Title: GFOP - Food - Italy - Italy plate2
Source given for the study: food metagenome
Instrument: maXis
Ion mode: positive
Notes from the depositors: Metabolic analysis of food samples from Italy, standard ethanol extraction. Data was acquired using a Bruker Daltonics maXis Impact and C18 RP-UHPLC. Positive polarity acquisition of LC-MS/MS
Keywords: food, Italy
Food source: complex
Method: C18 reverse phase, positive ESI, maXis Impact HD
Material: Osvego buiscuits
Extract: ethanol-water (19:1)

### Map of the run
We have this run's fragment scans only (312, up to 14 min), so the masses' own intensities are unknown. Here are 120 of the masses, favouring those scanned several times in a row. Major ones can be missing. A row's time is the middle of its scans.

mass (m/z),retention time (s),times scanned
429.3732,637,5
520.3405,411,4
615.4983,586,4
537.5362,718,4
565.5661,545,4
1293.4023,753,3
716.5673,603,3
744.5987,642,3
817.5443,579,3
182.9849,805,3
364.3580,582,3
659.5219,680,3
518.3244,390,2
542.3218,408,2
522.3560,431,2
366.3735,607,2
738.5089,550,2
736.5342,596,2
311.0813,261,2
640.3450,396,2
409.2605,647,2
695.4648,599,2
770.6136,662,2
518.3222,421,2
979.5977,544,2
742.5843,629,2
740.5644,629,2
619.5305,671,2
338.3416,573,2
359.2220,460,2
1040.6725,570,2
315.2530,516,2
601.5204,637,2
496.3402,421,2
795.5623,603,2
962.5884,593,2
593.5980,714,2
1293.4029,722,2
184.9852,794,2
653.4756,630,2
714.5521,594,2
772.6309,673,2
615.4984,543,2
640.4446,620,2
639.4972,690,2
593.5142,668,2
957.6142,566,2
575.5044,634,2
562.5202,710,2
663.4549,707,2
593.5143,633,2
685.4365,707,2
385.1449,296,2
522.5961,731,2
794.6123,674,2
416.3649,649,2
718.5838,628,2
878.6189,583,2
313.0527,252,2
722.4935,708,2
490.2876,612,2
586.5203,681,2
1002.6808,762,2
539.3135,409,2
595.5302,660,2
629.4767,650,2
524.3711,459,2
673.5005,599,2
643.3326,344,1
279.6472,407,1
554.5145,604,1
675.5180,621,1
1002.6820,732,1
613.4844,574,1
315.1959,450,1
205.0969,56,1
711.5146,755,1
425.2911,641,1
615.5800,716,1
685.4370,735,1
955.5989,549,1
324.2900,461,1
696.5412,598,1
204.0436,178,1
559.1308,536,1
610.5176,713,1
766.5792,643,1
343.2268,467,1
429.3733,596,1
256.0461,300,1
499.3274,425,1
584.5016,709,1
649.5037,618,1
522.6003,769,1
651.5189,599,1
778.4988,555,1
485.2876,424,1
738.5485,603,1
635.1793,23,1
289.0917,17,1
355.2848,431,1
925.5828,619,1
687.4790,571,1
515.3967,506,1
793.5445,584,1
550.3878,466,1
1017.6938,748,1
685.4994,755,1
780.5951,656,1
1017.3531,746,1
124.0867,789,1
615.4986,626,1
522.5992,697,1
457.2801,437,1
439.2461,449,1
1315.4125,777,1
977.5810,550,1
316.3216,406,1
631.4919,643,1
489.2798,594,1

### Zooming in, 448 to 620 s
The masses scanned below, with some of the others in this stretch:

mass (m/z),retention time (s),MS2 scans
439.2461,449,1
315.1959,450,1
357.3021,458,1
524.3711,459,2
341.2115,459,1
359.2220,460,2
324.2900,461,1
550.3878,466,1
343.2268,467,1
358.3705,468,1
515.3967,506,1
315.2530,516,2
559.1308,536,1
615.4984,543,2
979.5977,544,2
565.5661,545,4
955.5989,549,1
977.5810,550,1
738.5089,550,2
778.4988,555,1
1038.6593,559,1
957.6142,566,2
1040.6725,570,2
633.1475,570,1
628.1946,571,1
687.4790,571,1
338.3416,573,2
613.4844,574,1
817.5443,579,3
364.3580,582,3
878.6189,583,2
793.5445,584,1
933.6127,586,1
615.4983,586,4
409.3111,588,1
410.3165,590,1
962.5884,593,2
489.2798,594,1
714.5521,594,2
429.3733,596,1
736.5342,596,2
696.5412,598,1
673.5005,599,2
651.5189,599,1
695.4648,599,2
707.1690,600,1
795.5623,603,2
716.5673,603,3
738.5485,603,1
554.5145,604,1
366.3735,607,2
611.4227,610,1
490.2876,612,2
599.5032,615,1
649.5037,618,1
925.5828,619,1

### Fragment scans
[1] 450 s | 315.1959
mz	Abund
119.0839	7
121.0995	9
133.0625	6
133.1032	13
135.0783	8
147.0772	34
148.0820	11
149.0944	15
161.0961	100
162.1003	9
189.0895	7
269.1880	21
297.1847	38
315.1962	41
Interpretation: Tentative composition C20H27O3+. This spectrum alone may not be enough to confirm it. (p = 0.78).
Peak assignments:
- 315.1962: precursor
- 297.1847: C20H25O2+
- 161.0961: C11H13O+

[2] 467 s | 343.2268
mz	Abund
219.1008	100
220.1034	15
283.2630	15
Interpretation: The ion is C22H31O3+. (p = 0.95).
Peak assignments:
- 219.1008: C13H15O3+

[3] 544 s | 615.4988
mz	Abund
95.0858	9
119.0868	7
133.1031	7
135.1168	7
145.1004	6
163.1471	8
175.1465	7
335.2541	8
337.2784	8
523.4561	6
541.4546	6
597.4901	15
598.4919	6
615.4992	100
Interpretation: The ion is C39H67O5+.

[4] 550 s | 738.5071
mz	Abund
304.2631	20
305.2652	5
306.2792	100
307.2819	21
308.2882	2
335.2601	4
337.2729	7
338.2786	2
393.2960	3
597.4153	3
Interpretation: Tentatively CCC=CCC=CCC=CCCCCCCCC(=O)OCC(O)COP(=O)(O)OCCNC(=O)CCCCCCCC=CCC=CCCCCC or a related isomer (C41H72NO8P, [M+H]+). (p = 0.51).
Peak assignments:
- 337.2729: C21H37O3+
- 306.2792: C20H36NO+
- 304.2631: C20H34NO+

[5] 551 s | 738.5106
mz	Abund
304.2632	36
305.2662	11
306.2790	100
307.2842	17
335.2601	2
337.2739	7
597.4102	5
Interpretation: Tentatively CCC=CCC=CCC=CCCCCCCCC(=O)OCC(O)COP(=O)(O)OCCNC(=O)CCCCCCCC=CCC=CCCCCC or a related isomer (C41H72NO8P, [M+H]+). (p = 0.51). Class: Glycerophospholipids.
Peak assignments:
- 337.2739: C21H37O3+
- 306.2790: C20H36NO+
- 304.2632: C20H34NO+

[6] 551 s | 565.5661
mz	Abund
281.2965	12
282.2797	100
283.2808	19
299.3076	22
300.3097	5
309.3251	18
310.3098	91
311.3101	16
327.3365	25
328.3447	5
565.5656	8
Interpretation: Likely N-[2-(hexadecanoylamino)ethyl]octadecanamide, CCCCCCCCCCCCCCCCCC(=O)NCCNC(=O)CCCCCCCCCCCCCCC or a close isomer (C36H72N2O2, [M+H]+). (p = 0.73). Class: Fatty Acyls.
Peak assignments:
- 565.5656: precursor
- 327.3365: C20H43N2O+
- 310.3098: C20H40NO+
- 309.3251: C20H41N2+
- 282.2797: C18H36NO+

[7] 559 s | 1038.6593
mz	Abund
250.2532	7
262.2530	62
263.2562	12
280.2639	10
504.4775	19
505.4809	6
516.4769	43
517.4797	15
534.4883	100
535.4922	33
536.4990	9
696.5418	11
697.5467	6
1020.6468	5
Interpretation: Likely formula C52H95NO19 ([M+H]+, ion C52H96NO19+).

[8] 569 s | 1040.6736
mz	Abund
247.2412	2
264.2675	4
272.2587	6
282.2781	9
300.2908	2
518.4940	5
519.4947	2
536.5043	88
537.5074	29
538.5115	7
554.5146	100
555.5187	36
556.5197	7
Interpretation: Tentative composition C52H98NO19+. Some main peaks are unassigned, so the spectrum may be mixed.

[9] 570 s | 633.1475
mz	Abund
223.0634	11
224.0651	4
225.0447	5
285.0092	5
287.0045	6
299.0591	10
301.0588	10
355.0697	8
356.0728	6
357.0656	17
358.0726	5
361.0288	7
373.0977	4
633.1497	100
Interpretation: Likely siloxane background ion. This scan alone may not settle the call. (p = 0.92)

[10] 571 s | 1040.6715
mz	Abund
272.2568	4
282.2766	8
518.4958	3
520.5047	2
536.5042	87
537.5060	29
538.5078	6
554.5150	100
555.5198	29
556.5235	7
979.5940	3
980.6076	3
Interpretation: Tentative composition C52H98NO19+. Some main peaks are unassigned, so the spectrum may be mixed.

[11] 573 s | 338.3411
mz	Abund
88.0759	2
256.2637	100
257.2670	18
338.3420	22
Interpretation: Likely N-cyclohexylhexadecanamide, CCCCCCCCCCCCCCCC(=O)NC1CCCCC1 or a close isomer (C22H43NO, [M+H]+). (p = 0.75). Class: Fatty Acyls.
Peak assignments:
- 338.3420: precursor
- 256.2637: C16H34NO+

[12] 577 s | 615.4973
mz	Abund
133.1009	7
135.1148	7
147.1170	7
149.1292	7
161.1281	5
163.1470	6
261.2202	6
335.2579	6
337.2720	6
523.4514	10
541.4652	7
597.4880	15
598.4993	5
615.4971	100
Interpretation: Tentative composition C39H67O5+.

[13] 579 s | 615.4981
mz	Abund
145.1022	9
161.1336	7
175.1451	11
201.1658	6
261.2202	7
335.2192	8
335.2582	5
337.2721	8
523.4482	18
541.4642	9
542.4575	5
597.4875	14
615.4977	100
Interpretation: The ion is C39H67O5+.

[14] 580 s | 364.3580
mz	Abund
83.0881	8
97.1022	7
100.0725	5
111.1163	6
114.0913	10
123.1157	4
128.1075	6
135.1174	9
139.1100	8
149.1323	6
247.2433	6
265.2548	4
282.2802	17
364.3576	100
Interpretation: Tentative composition C24H46NO+. This scan alone may not settle the call.

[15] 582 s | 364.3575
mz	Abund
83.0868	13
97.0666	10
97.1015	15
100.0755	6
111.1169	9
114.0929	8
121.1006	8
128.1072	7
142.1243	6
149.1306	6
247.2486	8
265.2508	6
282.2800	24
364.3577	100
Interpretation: Likely formula C24H45NO ([M+H]+, ion C24H46NO+). This scan alone may not settle the call. (p = 0.77).
Peak assignments:
- 364.3577: precursor
- 282.2800: C18H36NO+
- 128.1072: C7H14NO+
- 121.1006: C9H13+
- 111.1169: C8H15+
- 100.0755: C5H10NO+
- 97.1015: C7H13+

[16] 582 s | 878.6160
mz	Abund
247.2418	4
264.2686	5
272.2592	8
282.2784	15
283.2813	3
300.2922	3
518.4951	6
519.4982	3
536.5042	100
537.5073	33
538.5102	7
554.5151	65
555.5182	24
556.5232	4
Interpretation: Tentatively the lipid Hex2Cer 34:1;O3 (C46H87NO14, [M+H]+). (p = 0.74).
Peak assignments:
- 554.5151: C34H68NO4+
- 536.5042: C34H66NO3+
- 282.2784: C18H36NO+
- 272.2592: C16H34NO2+
- 264.2686: C18H34N+

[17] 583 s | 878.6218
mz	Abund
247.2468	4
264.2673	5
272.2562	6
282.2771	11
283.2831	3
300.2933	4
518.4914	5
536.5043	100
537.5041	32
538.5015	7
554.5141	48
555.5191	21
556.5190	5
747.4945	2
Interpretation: Tentatively the lipid Hex2Cer 34:1;O3 (C46H87NO14, [M+H]+). (p = 0.74).
Peak assignments:
- 554.5141: C34H68NO4+
- 536.5043: C34H66NO3+
- 518.4914: C34H64NO2+

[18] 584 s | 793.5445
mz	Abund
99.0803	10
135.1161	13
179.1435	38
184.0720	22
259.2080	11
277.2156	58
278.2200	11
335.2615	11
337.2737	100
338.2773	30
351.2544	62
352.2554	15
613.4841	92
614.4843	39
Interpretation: Fragments with one fitting formula: 135.1161 C10H15+, 99.0803 C6H11O+.

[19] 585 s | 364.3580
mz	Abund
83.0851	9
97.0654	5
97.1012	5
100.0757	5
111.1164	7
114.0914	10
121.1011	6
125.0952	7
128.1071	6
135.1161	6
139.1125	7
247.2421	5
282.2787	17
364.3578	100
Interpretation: Tentatively the lipid FA 18:1 amide of cyclohexylamine (C24H45NO, [M+H]+). (p = 0.55).
Peak assignments:
- 364.3578: precursor
- 282.2787: C18H36NO+
- 247.2421: C18H31+
- 139.1125: C9H15O+
- 135.1161: C10H15+
- 128.1071: C7H14NO+
- 125.0952: C8H13O+
- 121.1011: C9H13+
- 114.0914: C6H12NO+
- 111.1164: C8H15+
- 100.0757: C5H10NO+
- 97.1012: C7H13+
- 97.0654: C6H9O+
- 83.0851: C6H11+

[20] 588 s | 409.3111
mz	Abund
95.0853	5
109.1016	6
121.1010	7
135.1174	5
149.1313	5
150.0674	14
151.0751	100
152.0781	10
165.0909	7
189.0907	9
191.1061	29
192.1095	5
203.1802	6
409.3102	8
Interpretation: Candidate ion formulas, none certain: C28H41O2+, score 0.76. Assuming C28H41O2+: fragment formulas: 203.1802 C15H23+, 191.1061 C12H15O2+, 189.0907 C12H13O2+, 165.0909 C10H13O2+, 151.0751 C9H11O2+, 135.1174 C10H15+, 121.1010 C9H13+, 109.1016 C8H13+, 95.0853 C7H11+.

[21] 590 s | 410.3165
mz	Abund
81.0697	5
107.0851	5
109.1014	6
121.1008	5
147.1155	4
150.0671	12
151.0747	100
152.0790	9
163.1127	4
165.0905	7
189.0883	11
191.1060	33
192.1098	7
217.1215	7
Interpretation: Fragments with one fitting formula: 109.1014 C8H13+, 81.0697 C6H9+.

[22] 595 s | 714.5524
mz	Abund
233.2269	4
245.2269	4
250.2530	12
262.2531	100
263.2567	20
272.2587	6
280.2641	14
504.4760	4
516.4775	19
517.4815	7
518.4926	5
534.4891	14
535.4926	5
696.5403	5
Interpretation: Tentatively the lipid HexCer 34:2;O3 (C40H75NO9, [M+H]+). (p = 0.53).
Peak assignments:
- 696.5403: C40H74NO8+
- 534.4891: C34H64NO3+
- 518.4926: C34H64NO2+
- 516.4775: C34H62NO2+
- 504.4760: C33H62NO2+
- 280.2641: C18H34NO+
- 272.2587: C16H34NO2+
- 262.2531: C18H32N+
- 250.2530: C17H32N+

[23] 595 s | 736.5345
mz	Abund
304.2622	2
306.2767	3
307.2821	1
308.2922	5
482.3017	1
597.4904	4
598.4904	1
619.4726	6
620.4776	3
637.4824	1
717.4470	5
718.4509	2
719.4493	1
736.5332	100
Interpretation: Comes out with scan 22, and together they fit one molecule, C40H75NO9, as [M+H]+ there and [M+Na]+ here. The ion is then C40H75NNaO9+.

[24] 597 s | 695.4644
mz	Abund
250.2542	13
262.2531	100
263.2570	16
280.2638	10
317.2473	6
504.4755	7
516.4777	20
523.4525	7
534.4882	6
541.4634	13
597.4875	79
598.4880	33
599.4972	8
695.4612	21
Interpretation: Tentative composition C39H68O8P+. Some main peaks are unassigned, so the spectrum may be mixed.

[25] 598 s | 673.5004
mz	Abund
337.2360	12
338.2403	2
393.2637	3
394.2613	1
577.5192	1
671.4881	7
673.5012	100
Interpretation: Tentative composition C39H70NaO7+.
Peak assignments:
- 673.5012: precursor
- 577.5192: C37H69O4+
- 393.2637: C23H37O5+

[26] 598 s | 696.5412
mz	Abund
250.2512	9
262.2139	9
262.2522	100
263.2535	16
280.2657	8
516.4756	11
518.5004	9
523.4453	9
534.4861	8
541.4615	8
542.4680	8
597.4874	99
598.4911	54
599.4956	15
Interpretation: Comes out with scan 22, and the two masses fit one molecule, C40H75NO9, as [M+H]+ there and [M+H-H2O]+ here. That would make the ion C40H74NO8+.
Peak assignments:
- 597.4874: C39H65O4+
- 534.4861: C34H64NO3+
- 516.4756: C34H62NO2+
- 262.2522: C18H32N+

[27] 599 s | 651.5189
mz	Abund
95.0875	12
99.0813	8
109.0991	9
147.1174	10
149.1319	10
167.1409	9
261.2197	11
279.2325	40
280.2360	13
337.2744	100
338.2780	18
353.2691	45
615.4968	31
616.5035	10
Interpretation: Tentative composition C39H71O7+.
Peak assignments:
- 616.5035: C39H68O5+•
- 615.4968: C39H67O5+
- 353.2691: C21H37O4+
- 337.2744: C21H37O3+
- 279.2325: C18H31O2+
- 149.1319: C11H17+
- 147.1174: C11H15+
- 99.0813: C6H11O+

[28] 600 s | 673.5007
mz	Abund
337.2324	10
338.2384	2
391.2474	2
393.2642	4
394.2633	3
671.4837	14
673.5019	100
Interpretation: Tentative composition C39H70NaO7+.

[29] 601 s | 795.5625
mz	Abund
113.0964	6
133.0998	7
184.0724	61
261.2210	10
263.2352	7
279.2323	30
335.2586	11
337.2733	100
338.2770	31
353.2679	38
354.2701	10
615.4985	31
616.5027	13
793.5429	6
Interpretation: Losses from the precursor: C6H12O6 to 615.4985. Fragments with one fitting formula: 113.0964 C7H13O+.

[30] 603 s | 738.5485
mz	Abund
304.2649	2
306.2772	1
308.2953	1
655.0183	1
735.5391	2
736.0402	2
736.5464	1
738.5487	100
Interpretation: The ion is C40H77NNaO9+. This ion alone may not settle the call.

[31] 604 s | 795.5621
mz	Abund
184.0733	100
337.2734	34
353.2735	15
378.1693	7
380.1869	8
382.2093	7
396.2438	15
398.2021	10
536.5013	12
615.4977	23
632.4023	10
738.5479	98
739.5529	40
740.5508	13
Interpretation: Tentatively the lipid PC 36:6 (C44H76NO8P, [M+NH4]+). This ion alone may not settle the call. (p = 0.59).
Peak assignments:
- 615.4977: C39H67O5+
- 536.5013: C34H66NO3+
- 378.1693: C23H24NO4+
- 337.2734: C21H37O3+
- 184.0733: C5H15NO4P+

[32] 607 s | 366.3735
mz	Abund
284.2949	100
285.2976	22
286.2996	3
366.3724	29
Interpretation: Likely N-cyclohexyloctadecanamide, CCCCCCCCCCCCCCCCCC(=O)NC1CCCCC1 or a close isomer (C24H47NO, [M+H]+). (p = 0.78). Class: Fatty Acyls.
Peak assignments:
- 366.3724: precursor
- 284.2949: C18H38NO+

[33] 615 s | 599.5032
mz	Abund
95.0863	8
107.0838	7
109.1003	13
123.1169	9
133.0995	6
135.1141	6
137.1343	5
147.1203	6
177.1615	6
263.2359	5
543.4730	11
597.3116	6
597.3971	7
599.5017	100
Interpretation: Tentative composition C39H67O4+.

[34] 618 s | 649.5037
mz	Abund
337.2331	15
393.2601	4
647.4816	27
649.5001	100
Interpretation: The ion is C37H70NaO7+.

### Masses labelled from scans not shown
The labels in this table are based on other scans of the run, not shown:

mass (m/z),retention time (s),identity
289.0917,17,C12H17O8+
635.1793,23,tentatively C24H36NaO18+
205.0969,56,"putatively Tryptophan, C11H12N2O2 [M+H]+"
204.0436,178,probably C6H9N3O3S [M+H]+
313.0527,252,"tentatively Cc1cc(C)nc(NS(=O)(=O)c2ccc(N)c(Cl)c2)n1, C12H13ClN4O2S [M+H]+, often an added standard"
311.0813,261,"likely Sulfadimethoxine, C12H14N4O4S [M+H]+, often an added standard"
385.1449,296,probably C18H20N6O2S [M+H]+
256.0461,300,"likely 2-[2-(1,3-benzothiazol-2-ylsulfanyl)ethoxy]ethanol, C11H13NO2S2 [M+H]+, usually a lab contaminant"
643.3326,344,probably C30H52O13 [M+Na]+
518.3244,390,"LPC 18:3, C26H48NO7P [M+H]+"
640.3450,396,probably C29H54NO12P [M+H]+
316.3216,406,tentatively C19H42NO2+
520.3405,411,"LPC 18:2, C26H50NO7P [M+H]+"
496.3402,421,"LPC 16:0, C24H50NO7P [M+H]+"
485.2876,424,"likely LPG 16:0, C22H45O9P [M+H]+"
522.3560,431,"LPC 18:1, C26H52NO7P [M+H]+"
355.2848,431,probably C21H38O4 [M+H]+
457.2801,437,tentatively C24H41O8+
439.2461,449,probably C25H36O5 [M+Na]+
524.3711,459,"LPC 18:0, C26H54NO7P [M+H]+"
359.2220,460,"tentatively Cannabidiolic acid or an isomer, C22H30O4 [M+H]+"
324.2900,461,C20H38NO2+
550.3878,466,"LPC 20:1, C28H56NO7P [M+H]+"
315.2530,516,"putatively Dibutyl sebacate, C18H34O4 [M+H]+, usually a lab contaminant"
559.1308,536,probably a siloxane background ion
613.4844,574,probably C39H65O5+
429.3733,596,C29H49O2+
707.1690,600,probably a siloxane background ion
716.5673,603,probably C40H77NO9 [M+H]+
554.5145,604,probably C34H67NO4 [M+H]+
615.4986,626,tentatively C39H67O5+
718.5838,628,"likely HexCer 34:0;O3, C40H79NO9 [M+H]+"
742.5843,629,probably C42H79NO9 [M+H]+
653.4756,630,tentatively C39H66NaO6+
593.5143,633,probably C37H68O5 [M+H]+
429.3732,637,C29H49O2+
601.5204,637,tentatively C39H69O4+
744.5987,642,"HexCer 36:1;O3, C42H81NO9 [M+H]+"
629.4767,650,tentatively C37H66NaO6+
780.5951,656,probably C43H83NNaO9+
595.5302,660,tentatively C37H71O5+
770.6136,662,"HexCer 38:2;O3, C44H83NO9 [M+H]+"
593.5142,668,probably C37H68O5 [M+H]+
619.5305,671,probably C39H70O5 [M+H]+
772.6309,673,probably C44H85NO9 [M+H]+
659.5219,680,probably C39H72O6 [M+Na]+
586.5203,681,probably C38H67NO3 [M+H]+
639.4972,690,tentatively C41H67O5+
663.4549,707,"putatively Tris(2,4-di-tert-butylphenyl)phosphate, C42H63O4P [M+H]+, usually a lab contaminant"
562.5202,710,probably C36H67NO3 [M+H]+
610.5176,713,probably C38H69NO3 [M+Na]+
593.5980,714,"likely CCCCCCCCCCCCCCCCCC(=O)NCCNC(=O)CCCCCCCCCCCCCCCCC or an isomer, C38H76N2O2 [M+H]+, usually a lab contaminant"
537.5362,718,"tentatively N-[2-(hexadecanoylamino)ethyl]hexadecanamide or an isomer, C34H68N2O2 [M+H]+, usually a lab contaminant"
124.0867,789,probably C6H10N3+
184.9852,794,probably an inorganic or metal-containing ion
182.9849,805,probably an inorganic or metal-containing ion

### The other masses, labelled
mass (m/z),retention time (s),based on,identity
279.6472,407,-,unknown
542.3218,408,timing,probably [M+Na]+ of the molecule that gives 520.3405 (LPC 18:2)
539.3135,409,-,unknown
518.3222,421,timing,probably [M+Na]+ of the molecule that gives 496.3402 (LPC 16:0)
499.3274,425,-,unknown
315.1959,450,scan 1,tentatively C20H27O3+
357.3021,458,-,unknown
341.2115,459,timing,probably [M+H-H2O]+ of the molecule that gives 359.2220 (tentatively Cannabidiolic acid or an isomer)
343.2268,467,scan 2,C22H31O3+
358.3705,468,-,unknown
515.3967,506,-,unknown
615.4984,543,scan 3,probably C39H67O5+
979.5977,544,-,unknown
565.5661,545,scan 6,"likely N-[2-(hexadecanoylamino)ethyl]octadecanamide or an isomer, C36H72N2O2 [M+H]+, usually a lab contaminant"
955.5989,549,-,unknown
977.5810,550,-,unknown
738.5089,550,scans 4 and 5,"tentatively CCC=CCC=CCC=CCCCCCCCC(=O)OCC(O)COP(=O)(O)OCCNC(=O)CCCCCCCC=CCC=CCCCCC or an isomer, C41H72NO8P [M+H]+"
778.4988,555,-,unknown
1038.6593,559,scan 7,probably C52H95NO19 [M+H]+
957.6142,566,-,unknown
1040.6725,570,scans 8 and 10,tentatively C52H98NO19+ (the spectrum may be mixed)
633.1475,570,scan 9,probably a siloxane background ion
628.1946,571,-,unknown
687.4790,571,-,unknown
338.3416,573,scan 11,"likely N-cyclohexylhexadecanamide or an isomer, C22H43NO [M+H]+, usually a lab contaminant"
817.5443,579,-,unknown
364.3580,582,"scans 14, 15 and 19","tentatively FA 18:1 amide of cyclohexylamine, C24H45NO [M+H]+, usually a lab contaminant"
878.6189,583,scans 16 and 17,"tentatively Hex2Cer 34:1;O3, C46H87NO14 [M+H]+"
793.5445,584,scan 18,unknown
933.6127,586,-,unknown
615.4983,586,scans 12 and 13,tentatively C39H67O5+
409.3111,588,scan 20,unknown
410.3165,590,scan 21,unknown
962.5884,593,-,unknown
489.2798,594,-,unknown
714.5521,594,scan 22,"tentatively HexCer 34:2;O3, C40H75NO9 [M+H]+"
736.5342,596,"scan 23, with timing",probably [M+Na]+ of the molecule that gives 714.5521 (tentatively HexCer 34:2;O3)
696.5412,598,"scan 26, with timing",probably [M+H-H2O]+ of the molecule that gives 714.5521 (tentatively HexCer 34:2;O3)
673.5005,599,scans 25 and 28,tentatively C39H70NaO7+
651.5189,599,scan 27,tentatively C39H71O7+
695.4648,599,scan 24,tentatively C39H68O8P+ (the spectrum may be mixed)
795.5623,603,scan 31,"tentatively PC 36:6, C44H76NO8P [M+NH4]+"
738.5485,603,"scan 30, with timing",probably [M+Na]+ of the molecule that gives 716.5673 (C40H77NO9)
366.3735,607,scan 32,"likely N-cyclohexyloctadecanamide or an isomer, C24H47NO [M+H]+, usually a lab contaminant"
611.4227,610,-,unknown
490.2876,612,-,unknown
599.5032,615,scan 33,tentatively C39H67O4+
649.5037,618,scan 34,probably C37H70NaO7+
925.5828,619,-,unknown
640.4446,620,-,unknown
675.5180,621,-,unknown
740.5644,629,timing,probably [M+Na]+ of the molecule that gives 718.5838 (likely HexCer 34:0;O3)
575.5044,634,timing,probably [M+H-H2O]+ of the molecule that gives 593.5143 (C37H68O5)
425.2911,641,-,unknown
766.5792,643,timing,probably [M+Na]+ of the molecule that gives 744.5987 (HexCer 36:1;O3)
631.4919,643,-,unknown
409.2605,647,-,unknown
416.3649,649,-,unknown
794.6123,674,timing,probably [M+Na]+ of the molecule that gives 772.6309 (C44H85NO9)
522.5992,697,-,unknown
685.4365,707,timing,"probably [M+Na]+ of the molecule that gives 663.4549 (putatively Tris(2,4-di-tert-butylphenyl)phosphate), usually a lab contaminant"
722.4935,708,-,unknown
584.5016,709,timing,probably [M+Na]+ of the molecule that gives 562.5202 (C36H67NO3)
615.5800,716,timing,"probably [M+Na]+ of the molecule that gives 593.5980 (C38H76N2O2), usually a lab contaminant"
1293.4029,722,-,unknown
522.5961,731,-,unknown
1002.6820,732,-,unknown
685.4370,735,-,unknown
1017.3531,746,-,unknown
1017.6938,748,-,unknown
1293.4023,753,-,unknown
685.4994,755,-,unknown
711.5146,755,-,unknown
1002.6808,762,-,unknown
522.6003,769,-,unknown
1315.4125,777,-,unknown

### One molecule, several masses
- At 411 s, 2 masses probably come from one molecule, LPC 18:2 (C26H50NO7P): 520.3405 [M+H]+ and 542.3218 [M+Na]+.
- At 421 s, 2 masses probably come from one molecule, LPC 16:0 (C24H50NO7P): 496.3402 [M+H]+ and 518.3222 [M+Na]+.
- At 460 s, 2 masses probably come from one molecule, tentatively Cannabidiolic acid or an isomer (C22H30O4): 359.2220 [M+H]+ and 341.2115 [M+H-H2O]+.
- At 594 s, 3 masses probably come from one molecule, tentatively HexCer 34:2;O3 (C40H75NO9): 714.5521 [M+H]+, 736.5342 [M+Na]+ and 696.5412 [M+H-H2O]+.
- At 603 s, 2 masses probably come from one molecule, C40H77NO9: 716.5673 [M+H]+ and 738.5485 [M+Na]+.
- At 628 s, 2 masses probably come from one molecule, likely HexCer 34:0;O3 (C40H79NO9): 718.5838 [M+H]+ and 740.5644 [M+Na]+.
- At 633 s, 2 masses probably come from one molecule, C37H68O5: 593.5143 [M+H]+ and 575.5044 [M+H-H2O]+.
- At 642 s, 2 masses probably come from one molecule, HexCer 36:1;O3 (C42H81NO9): 744.5987 [M+H]+ and 766.5792 [M+Na]+.
- At 673 s, 2 masses probably come from one molecule, C44H85NO9: 772.6309 [M+H]+ and 794.6123 [M+Na]+.
- At 707 s, 2 masses probably come from one molecule, putatively Tris(2,4-di-tert-butylphenyl)phosphate (C42H63O4P), usually a lab contaminant: 663.4549 [M+H]+ and 685.4365 [M+Na]+.
- At 710 s, 2 masses probably come from one molecule, C36H67NO3: 562.5202 [M+H]+ and 584.5016 [M+Na]+.
- At 714 s, 2 masses probably come from one molecule, likely CCCCCCCCCCCCCCCCCC(=O)NCCNC(=O)CCCCCCCCCCCCCCCCC or an isomer (C38H76N2O2), usually a lab contaminant: 593.5980 [M+H]+ and 615.5800 [M+Na]+.